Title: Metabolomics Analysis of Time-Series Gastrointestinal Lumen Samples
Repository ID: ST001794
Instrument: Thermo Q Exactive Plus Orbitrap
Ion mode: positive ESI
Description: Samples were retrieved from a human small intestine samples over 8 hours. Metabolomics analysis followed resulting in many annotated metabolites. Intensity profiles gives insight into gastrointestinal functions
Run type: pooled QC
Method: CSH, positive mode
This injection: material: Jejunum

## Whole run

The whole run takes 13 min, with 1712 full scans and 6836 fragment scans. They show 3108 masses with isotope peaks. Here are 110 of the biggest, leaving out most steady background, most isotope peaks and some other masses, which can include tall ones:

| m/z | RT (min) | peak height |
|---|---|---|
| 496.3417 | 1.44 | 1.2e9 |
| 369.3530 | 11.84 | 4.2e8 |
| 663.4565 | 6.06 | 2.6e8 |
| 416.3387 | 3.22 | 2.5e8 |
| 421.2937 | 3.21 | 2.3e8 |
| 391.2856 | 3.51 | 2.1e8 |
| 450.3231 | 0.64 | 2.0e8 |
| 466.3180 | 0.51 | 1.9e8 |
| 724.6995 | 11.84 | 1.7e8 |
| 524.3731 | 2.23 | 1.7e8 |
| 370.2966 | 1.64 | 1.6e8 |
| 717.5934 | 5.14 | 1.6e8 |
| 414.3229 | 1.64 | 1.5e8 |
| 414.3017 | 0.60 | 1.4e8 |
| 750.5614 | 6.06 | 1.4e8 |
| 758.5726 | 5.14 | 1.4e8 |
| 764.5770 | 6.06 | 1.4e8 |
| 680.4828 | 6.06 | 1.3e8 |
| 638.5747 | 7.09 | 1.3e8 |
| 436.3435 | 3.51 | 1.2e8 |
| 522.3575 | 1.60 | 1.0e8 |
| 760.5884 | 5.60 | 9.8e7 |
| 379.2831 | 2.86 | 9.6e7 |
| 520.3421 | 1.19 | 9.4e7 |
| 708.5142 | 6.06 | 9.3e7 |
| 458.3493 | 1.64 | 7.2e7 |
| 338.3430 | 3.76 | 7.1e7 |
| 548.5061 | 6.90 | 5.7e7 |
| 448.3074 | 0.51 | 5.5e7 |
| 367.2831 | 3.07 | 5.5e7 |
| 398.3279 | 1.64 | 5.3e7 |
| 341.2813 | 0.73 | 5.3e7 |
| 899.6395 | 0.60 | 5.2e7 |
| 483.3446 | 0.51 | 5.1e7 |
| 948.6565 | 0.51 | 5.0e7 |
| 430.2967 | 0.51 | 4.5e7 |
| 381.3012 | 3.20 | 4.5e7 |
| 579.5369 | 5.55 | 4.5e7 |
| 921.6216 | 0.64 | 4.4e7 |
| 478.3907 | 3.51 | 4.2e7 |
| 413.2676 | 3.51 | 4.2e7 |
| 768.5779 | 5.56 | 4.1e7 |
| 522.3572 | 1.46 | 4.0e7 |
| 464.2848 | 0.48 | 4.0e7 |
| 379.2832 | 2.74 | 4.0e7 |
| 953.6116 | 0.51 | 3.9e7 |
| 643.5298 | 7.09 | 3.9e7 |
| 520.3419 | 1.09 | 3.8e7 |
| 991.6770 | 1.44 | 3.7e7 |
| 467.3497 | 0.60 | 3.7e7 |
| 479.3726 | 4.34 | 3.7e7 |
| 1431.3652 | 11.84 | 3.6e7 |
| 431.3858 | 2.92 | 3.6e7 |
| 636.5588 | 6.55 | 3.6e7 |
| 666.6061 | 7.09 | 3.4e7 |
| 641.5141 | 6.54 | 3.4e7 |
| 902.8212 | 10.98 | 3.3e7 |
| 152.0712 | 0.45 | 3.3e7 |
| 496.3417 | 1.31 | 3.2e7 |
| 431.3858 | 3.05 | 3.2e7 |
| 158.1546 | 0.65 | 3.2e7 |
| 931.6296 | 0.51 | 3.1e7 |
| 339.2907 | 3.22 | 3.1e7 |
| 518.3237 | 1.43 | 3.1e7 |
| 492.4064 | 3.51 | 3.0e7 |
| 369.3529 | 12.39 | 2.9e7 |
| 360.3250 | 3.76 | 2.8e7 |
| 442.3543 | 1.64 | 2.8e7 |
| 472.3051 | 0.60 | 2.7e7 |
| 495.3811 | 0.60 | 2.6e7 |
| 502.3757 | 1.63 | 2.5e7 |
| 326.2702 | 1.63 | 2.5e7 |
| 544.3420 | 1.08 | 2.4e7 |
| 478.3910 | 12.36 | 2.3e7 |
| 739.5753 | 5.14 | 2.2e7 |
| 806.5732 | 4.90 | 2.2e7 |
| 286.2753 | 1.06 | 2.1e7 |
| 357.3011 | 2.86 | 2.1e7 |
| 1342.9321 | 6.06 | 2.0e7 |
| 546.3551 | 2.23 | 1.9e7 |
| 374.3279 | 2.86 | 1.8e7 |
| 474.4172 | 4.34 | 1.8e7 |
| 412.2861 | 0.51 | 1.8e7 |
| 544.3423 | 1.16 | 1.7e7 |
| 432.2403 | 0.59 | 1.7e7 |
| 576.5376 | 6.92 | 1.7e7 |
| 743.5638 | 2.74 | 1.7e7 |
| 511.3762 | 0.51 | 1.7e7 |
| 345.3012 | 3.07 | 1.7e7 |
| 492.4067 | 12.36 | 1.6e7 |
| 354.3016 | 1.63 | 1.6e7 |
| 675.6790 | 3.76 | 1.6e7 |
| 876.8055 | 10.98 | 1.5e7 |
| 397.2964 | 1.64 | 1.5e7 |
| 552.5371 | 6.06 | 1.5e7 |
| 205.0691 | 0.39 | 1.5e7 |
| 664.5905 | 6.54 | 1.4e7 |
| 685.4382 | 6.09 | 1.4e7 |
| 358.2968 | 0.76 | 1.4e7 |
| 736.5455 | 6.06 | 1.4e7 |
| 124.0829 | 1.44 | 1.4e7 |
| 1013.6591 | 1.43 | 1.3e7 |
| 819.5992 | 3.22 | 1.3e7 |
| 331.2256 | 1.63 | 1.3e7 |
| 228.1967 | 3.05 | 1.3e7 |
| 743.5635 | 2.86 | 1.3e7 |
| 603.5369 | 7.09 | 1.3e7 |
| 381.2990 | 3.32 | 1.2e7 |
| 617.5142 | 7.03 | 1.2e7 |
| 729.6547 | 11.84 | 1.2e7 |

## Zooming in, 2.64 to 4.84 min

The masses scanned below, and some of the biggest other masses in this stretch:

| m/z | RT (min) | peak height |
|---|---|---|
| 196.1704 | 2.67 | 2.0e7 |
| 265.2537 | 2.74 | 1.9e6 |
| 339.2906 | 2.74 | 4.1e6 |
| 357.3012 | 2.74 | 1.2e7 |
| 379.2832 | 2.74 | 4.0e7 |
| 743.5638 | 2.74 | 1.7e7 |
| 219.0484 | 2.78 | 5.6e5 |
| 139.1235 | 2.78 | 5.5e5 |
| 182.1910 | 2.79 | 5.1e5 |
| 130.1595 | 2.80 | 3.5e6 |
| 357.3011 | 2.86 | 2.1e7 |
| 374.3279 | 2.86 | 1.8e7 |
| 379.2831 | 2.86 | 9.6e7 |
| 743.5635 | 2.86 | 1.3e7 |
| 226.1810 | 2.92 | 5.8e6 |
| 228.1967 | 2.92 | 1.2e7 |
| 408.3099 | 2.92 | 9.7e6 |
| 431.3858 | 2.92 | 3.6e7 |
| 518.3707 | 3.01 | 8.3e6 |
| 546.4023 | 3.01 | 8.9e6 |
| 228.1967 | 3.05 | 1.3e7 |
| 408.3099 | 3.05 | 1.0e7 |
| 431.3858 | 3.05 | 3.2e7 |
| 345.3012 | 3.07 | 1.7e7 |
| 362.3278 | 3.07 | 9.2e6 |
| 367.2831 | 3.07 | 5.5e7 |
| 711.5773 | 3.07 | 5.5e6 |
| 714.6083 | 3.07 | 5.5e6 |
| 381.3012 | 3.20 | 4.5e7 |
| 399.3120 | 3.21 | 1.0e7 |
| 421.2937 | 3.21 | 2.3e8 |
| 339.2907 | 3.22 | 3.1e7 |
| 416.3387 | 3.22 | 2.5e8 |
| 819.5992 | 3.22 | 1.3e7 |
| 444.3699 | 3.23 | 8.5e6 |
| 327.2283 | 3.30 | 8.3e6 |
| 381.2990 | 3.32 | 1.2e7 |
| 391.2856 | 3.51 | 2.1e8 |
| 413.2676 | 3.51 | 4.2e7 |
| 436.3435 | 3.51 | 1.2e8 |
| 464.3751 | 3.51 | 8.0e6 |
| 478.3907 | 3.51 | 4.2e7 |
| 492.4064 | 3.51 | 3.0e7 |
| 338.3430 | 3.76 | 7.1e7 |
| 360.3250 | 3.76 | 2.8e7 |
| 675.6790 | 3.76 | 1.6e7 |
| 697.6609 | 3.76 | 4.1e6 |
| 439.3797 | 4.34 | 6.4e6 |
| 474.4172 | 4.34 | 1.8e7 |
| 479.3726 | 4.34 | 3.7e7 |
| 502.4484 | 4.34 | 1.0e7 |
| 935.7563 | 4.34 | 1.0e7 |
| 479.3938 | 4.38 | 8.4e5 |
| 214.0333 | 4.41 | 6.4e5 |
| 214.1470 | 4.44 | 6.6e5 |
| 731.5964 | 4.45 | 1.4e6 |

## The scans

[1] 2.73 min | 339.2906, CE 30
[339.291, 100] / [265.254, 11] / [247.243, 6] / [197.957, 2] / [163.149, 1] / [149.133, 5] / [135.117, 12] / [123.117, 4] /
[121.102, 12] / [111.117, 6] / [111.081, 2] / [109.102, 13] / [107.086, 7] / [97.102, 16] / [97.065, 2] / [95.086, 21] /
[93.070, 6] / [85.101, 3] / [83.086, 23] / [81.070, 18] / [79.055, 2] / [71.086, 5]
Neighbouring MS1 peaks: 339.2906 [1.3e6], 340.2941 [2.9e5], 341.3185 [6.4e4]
Ion formula C21H39O3+; adduct and structure open. (p = 1.00).
Peak formulas, by exact mass: 339.291: C21H39O3+ (precursor); 265.254: C18H33O+ (C3H6O2 lost); 247.243: C18H31+ (C3H8O3 lost); 163.149: C12H19+; 149.133: C11H17+; 135.117: C10H15+; 123.117: C9H15+; 121.102: C9H13+; 111.117: C8H15+; 111.081: C7H11O+; 109.102: C8H13+; 107.086: C8H11+; 97.102: C7H13+; 97.065: C6H9O+; 95.086: C7H11+; 93.070: C7H9+; 85.101: C6H13+; 83.086: C6H11+; 81.070: C6H9+; 79.055: C6H7+; 71.086: C5H11+

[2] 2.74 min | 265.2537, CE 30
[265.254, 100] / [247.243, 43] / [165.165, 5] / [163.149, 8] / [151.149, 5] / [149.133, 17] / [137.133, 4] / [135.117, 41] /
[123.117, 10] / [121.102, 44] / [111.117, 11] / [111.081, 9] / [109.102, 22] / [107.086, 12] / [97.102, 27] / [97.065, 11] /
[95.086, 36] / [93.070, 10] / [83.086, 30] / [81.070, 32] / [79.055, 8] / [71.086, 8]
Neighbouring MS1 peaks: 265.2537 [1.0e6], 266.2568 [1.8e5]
Comes out with scan 1, whose fragments include this mass, so it may be a piece broken off in the ion source. Without that clue: Ion formula C18H33O+; adduct and structure open. (p = 1.00). Likely class: Fatty Acyls.
Peak formulas, by exact mass: 265.254: C18H33O+ (precursor); 247.243: C18H31+ (H2O lost); 165.165: C12H21+; 163.149: C12H19+; 151.149: C11H19+; 149.133: C11H17+; 137.133: C10H17+; 135.117: C10H15+; 123.117: C9H15+; 121.102: C9H13+; 111.117: C8H15+; 111.081: C7H11O+; 109.102: C8H13+; 107.086: C8H11+; 97.102: C7H13+; 97.065: C6H9O+; 95.086: C7H11+; 93.070: C7H9+; 83.086: C6H11+; 81.070: C6H9+; 79.055: C6H7+; 71.086: C5H11+

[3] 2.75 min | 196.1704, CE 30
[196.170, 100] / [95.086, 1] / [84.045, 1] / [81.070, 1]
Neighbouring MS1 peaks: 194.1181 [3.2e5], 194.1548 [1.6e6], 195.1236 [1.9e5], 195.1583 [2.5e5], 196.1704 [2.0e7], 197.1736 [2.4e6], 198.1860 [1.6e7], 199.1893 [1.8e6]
Ion formula C12H22NO+; adduct and structure open. (p = 1.00).
Peak formulas, by exact mass: 196.170: C12H22NO+ (precursor); 95.086: C7H11+; 84.045: C4H6NO+; 81.070: C6H9+

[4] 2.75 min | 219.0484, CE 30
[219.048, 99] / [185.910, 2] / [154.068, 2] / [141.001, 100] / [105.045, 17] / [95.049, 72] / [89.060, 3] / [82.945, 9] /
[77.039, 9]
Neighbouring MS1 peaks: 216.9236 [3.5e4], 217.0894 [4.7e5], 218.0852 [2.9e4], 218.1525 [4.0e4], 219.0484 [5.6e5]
Ion formula C12H11O2S+; adduct and structure open. (p = 1.00). Likely class: Benzene and substituted derivatives.
Peak formulas, by exact mass: 219.048: C12H11O2S+ (precursor); 141.001: C6H5O2S+ (C6H6 lost); 95.049: C6H7O+; 77.039: C6H5+

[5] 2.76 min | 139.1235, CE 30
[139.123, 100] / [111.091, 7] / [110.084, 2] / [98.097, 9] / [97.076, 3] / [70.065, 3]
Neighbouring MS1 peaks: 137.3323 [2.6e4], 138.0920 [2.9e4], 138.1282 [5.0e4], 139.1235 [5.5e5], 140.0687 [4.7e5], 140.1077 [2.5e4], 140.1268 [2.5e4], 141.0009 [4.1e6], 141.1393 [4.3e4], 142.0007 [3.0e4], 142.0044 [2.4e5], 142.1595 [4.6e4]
Ion formula C8H15N2+; adduct and structure open. (p = 1.00).
Peak formulas, by exact mass: 139.123: C8H15N2+ (precursor); 111.091: C6H11N2+ (C2H4 lost); 98.097: C6H12N+ (C2H3N lost); 97.076: C5H9N2+ (C3H6 lost); 70.065: C4H8N+ (C4H7N lost)

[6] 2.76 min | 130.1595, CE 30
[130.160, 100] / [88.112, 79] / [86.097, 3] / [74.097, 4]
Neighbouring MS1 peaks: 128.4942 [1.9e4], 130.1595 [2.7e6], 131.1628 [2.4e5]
Ion formula C8H20N+; adduct and structure open. (p = 1.00). Likely class: Organonitrogen compounds.
Peak formulas, by exact mass: 130.160: C8H20N+ (precursor); 88.112: C5H14N+ (C3H6 lost); 74.097: C4H12N+ (C4H8 lost)

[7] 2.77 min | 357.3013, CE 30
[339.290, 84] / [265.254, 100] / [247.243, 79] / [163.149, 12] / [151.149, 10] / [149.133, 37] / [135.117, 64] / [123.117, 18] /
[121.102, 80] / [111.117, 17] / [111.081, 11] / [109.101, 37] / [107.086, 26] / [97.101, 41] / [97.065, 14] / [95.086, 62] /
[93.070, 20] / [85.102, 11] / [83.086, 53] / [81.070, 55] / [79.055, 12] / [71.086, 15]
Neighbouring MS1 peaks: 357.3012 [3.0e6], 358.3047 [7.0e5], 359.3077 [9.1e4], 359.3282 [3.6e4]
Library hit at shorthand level: MG 18:1 | C21H40O4 | [M+H]+. Double-bond position and branching are not determined. Compound class: monoacylglycerol.
Peak formulas, by exact mass: 339.290: C21H39O3+ (H2O lost); 265.254: C18H33O+ (C3H8O3 lost); 247.243: C18H31+; 163.149: C12H19+; 151.149: C11H19+; 149.133: C11H17+; 135.117: C10H15+; 123.117: C9H15+; 121.102: C9H13+; 111.117: C8H15+; 111.081: C7H11O+; 109.101: C8H13+; 107.086: C8H11+; 97.101: C7H13+; 97.065: C6H9O+; 95.086: C7H11+; 93.070: C7H9+; 85.102: C6H13+; 83.086: C6H11+; 81.070: C6H9+

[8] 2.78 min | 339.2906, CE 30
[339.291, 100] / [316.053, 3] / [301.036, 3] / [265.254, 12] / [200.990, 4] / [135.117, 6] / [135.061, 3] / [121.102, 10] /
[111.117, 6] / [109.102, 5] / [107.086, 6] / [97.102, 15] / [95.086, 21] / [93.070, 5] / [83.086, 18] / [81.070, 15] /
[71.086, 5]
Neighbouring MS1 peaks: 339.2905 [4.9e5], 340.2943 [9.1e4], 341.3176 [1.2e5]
Elutes with scan 7, and together they fit one molecule, C21H40O4, as [M+H]+ there and [M+H-H2O]+ here. So this ion is probably C21H39O3+.
Peak formulas, by exact mass: 339.291: C21H39O3+ (precursor); 265.254: C18H33O+ (C3H6O2 lost); 135.117: C10H15+; 121.102: C9H13+; 111.117: C8H15+; 109.102: C8H13+; 107.086: C8H11+; 97.102: C7H13+; 95.086: C7H11+; 93.070: C7H9+; 83.086: C6H11+; 81.070: C6H9+; 71.086: C5H11+

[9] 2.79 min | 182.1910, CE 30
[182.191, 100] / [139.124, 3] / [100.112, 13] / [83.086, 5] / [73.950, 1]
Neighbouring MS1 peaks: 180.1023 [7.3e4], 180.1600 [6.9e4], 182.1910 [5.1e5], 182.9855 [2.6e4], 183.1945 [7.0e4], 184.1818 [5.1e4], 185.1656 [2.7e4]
Ion formula C12H24N+; adduct and structure open. (p = 1.00).
Peak formulas, by exact mass: 182.191: C12H24N+ (precursor); 100.112: C6H14N+ (C6H10 lost); 83.086: C6H11+ (C6H13N lost)

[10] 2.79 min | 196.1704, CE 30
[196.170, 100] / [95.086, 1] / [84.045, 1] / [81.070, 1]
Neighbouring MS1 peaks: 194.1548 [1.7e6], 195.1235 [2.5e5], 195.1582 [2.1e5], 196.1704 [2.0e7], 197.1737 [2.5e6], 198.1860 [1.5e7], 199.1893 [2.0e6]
Ion formula C12H22NO+; adduct and structure open. (p = 1.00).
Peak formulas, by exact mass: 196.170: C12H22NO+ (precursor); 95.086: C7H11+; 84.045: C4H6NO+; 81.070: C6H9+

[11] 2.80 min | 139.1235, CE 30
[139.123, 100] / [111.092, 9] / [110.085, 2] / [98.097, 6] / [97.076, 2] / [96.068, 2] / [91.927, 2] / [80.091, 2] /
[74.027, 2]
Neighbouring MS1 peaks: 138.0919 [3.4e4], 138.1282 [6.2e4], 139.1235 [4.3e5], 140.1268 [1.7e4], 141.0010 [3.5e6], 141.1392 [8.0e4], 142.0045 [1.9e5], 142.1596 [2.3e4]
Ion formula C8H15N2+; adduct and structure open. (p = 1.00).
Peak formulas, by exact mass: 139.123: C8H15N2+ (precursor); 111.092: C6H11N2+ (C2H4 lost); 98.097: C6H12N+ (C2H3N lost); 97.076: C5H9N2+ (C3H6 lost)

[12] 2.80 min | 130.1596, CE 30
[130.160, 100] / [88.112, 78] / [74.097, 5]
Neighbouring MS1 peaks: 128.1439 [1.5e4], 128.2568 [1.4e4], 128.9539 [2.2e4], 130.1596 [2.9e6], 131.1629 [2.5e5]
Ion formula C8H20N+; adduct and structure open. (p = 1.00). Likely class: Organonitrogen compounds.
Peak formulas, by exact mass: 130.160: C8H20N+ (precursor); 88.112: C5H14N+ (C3H6 lost); 74.097: C4H12N+ (C4H8 lost)

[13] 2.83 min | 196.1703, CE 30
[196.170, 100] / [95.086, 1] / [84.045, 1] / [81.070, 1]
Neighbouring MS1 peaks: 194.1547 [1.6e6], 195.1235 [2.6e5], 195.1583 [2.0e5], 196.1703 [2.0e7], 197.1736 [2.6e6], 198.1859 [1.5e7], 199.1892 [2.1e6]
Ion formula C12H22NO+; adduct and structure open. (p = 1.00).
Peak formulas, by exact mass: 196.170: C12H22NO+ (precursor); 95.086: C7H11+; 84.045: C4H6NO+; 81.070: C6H9+

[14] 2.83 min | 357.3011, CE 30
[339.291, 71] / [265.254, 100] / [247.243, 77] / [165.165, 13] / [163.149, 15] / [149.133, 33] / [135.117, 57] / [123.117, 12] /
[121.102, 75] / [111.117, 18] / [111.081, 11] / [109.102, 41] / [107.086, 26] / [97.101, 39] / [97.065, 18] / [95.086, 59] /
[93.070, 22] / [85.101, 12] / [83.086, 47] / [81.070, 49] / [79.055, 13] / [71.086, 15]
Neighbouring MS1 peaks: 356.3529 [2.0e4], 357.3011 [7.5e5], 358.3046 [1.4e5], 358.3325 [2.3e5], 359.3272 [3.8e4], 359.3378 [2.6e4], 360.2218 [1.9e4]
MG 18:1, C21H40O4, [M+H]+ (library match). The chain is known only by its carbons and double bonds. Class: monoacylglycerol.
Peak formulas, by exact mass: 339.291: C21H39O3+ (H2O lost); 265.254: C18H33O+ (C3H8O3 lost); 247.243: C18H31+; 165.165: C12H21+; 163.149: C12H19+; 149.133: C11H17+; 135.117: C10H15+; 123.117: C9H15+; 121.102: C9H13+; 111.117: C8H15+; 111.081: C7H11O+; 109.102: C8H13+; 107.086: C8H11+; 97.101: C7H13+; 97.065: C6H9O+; 95.086: C7H11+; 93.070: C7H9+; 85.101: C6H13+; 83.086: C6H11+; 81.070: C6H9+

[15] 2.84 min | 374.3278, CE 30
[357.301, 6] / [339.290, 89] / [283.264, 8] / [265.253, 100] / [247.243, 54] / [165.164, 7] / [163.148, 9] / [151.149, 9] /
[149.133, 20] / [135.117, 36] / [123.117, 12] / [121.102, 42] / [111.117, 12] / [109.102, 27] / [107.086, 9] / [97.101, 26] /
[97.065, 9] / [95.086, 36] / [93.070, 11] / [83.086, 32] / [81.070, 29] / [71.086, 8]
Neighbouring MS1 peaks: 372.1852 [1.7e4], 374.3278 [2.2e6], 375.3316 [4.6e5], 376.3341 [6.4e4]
Comes out with scan 14, and the two masses fit one molecule, C21H40O4, as [M+H]+ there and [M+NH4]+ here. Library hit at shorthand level: MG 18:1 | C21H40O4 | [M+NH4]+.
Peak formulas, by exact mass: 339.290: C21H39O3+ (H2O + NH3 lost); 265.253: C18H33O+; 247.243: C18H31+; 165.164: C12H21+; 163.148: C12H19+; 151.149: C11H19+; 149.133: C11H17+; 135.117: C10H15+; 123.117: C9H15+; 121.102: C9H13+; 111.117: C8H15+; 109.102: C8H13+; 107.086: C8H11+; 97.101: C7H13+; 97.065: C6H9O+; 95.086: C7H11+; 93.070: C7H9+; 83.086: C6H11+; 81.070: C6H9+; 71.086: C5H11+

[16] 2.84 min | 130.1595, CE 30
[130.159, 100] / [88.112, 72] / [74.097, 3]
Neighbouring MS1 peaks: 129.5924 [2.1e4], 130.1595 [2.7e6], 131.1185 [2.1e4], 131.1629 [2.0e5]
Ion formula C8H20N+; adduct and structure open. (p = 1.00). Likely class: Organonitrogen compounds.
Peak formulas, by exact mass: 130.159: C8H20N+ (precursor); 88.112: C5H14N+ (C3H6 lost); 74.097: C4H12N+ (C4H8 lost)

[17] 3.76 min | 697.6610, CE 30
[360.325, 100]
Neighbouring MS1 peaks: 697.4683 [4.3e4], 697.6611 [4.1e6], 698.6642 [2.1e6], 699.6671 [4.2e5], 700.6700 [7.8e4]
Best ion formula, uncertain: C44H86N2NaO2+. (p = 0.66).
Peak formulas, by exact mass: 360.325: C22H43NNaO+

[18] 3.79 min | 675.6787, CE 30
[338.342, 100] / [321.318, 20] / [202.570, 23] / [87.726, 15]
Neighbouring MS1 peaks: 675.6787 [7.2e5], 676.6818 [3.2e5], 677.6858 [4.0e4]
Ion formula C44H87N2O2+; adduct and structure open.

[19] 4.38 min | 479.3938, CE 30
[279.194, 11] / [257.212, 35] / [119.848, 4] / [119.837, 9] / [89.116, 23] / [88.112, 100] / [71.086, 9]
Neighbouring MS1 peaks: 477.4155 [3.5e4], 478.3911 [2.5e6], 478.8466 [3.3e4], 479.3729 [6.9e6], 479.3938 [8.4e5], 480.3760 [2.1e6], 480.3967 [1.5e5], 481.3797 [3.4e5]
Ion formula C29H52NO4+; adduct and structure open. (p = 0.91) Likely class: Steroids and steroid derivatives. The selected precursor is its M+1 isotope peak. The spectrum may be mixed.

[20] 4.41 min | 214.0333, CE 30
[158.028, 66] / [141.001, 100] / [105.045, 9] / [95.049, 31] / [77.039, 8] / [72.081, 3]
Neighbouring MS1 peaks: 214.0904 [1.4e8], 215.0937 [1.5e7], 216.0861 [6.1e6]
No formula scored well. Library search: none. The spectrum may be mixed.

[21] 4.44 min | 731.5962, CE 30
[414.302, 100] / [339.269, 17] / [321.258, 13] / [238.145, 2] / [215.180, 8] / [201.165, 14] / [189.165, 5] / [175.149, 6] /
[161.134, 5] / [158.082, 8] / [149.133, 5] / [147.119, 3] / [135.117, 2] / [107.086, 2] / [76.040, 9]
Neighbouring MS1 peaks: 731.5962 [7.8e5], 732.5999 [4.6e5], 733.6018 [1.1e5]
Likely formula C44H75NO6 ([M+NH4]+, ion C44H79N2O6+). (p = 0.95). Likely class: Steroids and steroid derivatives.
Chance of each structure for C44H75NO6 [M+NH4]+: CCCCCCCCC=CCCCCCCCC(=O)OC1CCC2(C)C(C1)CC(O)C1C2CCC2(C)C(C(C)CCC(=O)NCC(=O)O)CCC12 (in silico), p=11%; CCCCCCCCC=CCCCCCCCC(=O)OC1CCC2(C)C(CCC3C2CC(O)C2(C)C(C(C)CCC(=O)NCC(=O)O)CCC32)C1 (in silico), p=4%; CCCCCCC(O)CC=CCCCCCCCC(=O)OC1CC2C(CCC3CCCCC32C)C2CCC(C(C)CCC(=O)NCC(=O)O)C12C (in silico), p=3%; not listed, p=82%
Peak formulas, by exact mass: 414.302: C26H40NO3+; 339.269: C24H35O+; 321.258: C24H33+; 215.180: C16H23+; 201.165: C15H21+; 189.165: C14H21+; 175.149: C13H19+; 161.134: C12H17+; 158.082: C7H12NO3+; 149.133: C11H17+; 76.040: C2H6NO2+

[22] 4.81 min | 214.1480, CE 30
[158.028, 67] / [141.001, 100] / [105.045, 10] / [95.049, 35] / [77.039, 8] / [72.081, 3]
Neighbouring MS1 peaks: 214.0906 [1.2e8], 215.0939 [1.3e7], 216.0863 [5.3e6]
No formula scored well. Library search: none. The spectrum may be mixed.

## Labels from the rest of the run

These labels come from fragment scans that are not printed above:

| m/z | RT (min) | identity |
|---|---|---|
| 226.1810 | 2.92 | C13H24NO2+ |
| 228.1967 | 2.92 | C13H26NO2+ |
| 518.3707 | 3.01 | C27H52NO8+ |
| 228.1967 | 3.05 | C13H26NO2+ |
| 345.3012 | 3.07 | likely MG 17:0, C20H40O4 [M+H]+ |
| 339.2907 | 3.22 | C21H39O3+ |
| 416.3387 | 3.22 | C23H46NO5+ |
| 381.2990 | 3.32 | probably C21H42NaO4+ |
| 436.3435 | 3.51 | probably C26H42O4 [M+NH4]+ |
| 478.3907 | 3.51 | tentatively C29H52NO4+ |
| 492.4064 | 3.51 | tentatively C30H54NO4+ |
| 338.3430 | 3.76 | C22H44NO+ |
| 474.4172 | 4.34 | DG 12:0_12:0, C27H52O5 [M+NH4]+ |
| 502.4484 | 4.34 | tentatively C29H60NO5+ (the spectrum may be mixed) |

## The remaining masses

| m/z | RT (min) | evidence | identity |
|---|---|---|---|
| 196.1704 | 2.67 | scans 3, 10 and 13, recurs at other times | C12H22NO+ (perhaps background, or a peak's tail) |
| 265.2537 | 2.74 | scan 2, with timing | C18H33O+, probably an in-source fragment of the molecule that gives 357.3012 (putatively MG 18:1) |
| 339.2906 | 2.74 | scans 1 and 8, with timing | probably [M+H-H2O]+ of the molecule that gives 357.3012 (putatively MG 18:1) |
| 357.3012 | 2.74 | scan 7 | putatively MG 18:1, C21H40O4 [M+H]+ |
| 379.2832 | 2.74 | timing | probably [M+Na]+ of the molecule that gives 357.3012 (putatively MG 18:1) |
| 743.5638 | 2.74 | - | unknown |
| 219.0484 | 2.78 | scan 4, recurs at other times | C12H11O2S+ (perhaps background, or a peak's tail) |
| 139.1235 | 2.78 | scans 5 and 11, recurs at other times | C8H15N2+ (perhaps background, or a peak's tail) |
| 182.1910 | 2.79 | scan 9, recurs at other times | C12H24N+ (perhaps background, or a peak's tail) |
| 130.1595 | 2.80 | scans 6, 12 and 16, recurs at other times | C8H20N+ (perhaps background, or a peak's tail) |
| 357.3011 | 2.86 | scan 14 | putatively MG 18:1, C21H40O4 [M+H]+ |
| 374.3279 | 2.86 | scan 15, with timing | probably [M+NH4]+ of the molecule that gives 357.3011 (putatively MG 18:1) |
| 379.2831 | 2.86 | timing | probably [M+Na]+ of the molecule that gives 357.3011 (putatively MG 18:1) |
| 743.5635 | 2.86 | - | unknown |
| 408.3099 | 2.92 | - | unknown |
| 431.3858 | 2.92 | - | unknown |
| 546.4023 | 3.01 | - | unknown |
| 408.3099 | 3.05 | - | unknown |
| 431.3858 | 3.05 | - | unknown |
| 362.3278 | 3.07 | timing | probably [M+NH4]+ of the molecule that gives 345.3012 (likely MG 17:0) |
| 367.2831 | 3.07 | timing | probably [M+Na]+ of the molecule that gives 345.3012 (likely MG 17:0) |
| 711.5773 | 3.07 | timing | probably [2M+Na]+ of the molecule that gives 345.3012 (likely MG 17:0) |
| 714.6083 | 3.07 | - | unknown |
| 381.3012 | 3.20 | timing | probably [M+H-H2O]+ of the molecule that gives 416.3387 (C23H42O5) |
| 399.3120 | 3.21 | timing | probably [M+H]+ of the molecule that gives 416.3387 (C23H42O5) |
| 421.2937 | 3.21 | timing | probably [M+Na]+ of the molecule that gives 416.3387 (C23H42O5) |
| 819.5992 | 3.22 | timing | probably [2M+Na]+ of the molecule that gives 416.3387 (C23H42O5) |
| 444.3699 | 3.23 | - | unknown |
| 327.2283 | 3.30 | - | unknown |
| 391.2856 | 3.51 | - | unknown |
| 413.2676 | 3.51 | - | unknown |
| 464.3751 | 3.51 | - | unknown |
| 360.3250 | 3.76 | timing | probably [M+Na]+ of the molecule that gives 338.3430 (C22H43NO) |
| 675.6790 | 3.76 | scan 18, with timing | probably [2M+H]+ of the molecule that gives 338.3430 (C22H43NO) |
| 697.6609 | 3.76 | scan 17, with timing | probably [2M+Na]+ of the molecule that gives 338.3430 (C22H43NO) |
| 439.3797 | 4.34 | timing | probably [M+H-H2O]+ of the molecule that gives 474.4172 (DG 12:0_12:0) |
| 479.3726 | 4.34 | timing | probably [M+Na]+ of the molecule that gives 474.4172 (DG 12:0_12:0) |
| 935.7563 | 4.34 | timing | probably [2M+Na]+ of the molecule that gives 474.4172 (DG 12:0_12:0) |
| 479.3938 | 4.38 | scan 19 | perhaps an isotope peak of C29H52NO4+ |
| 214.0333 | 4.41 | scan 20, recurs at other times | unknown (perhaps background, or a peak's tail) |
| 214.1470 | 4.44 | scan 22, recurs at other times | unknown (perhaps background, or a peak's tail) |
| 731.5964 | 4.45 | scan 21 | probably C44H75NO6 [M+NH4]+ |

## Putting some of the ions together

- At 2.74 min, 4 masses probably come from one molecule, putatively MG 18:1 (C21H40O4): 357.3012 [M+H]+, 379.2832 [M+Na]+, 339.2906 [M+H-H2O]+ and 265.2537 fragment.
- At 2.86 min, 3 masses probably come from one molecule, putatively MG 18:1 (C21H40O4): 357.3011 [M+H]+, 379.2831 [M+Na]+ and 374.3279 [M+NH4]+.
- At 3.07 min, 4 masses probably come from one molecule, likely MG 17:0 (C20H40O4): 345.3012 [M+H]+, 367.2831 [M+Na]+, 362.3278 [M+NH4]+ and 711.5773 [2M+Na]+.
- At 3.22 min, 5 masses probably come from one molecule, C23H42O5: 416.3387 [M+NH4]+, 399.3120 [M+H]+, 421.2937 [M+Na]+, 381.3012 [M+H-H2O]+ and 819.5992 [2M+Na]+.
- At 3.76 min, 4 masses probably come from one molecule, C22H43NO: 338.3430 [M+H]+, 360.3250 [M+Na]+, 675.6790 [2M+H]+ and 697.6609 [2M+Na]+.
- At 4.34 min, 4 masses probably come from one molecule, DG 12:0_12:0 (C27H52O5): 474.4172 [M+NH4]+, 479.3726 [M+Na]+, 439.3797 [M+H-H2O]+ and 935.7563 [2M+Na]+.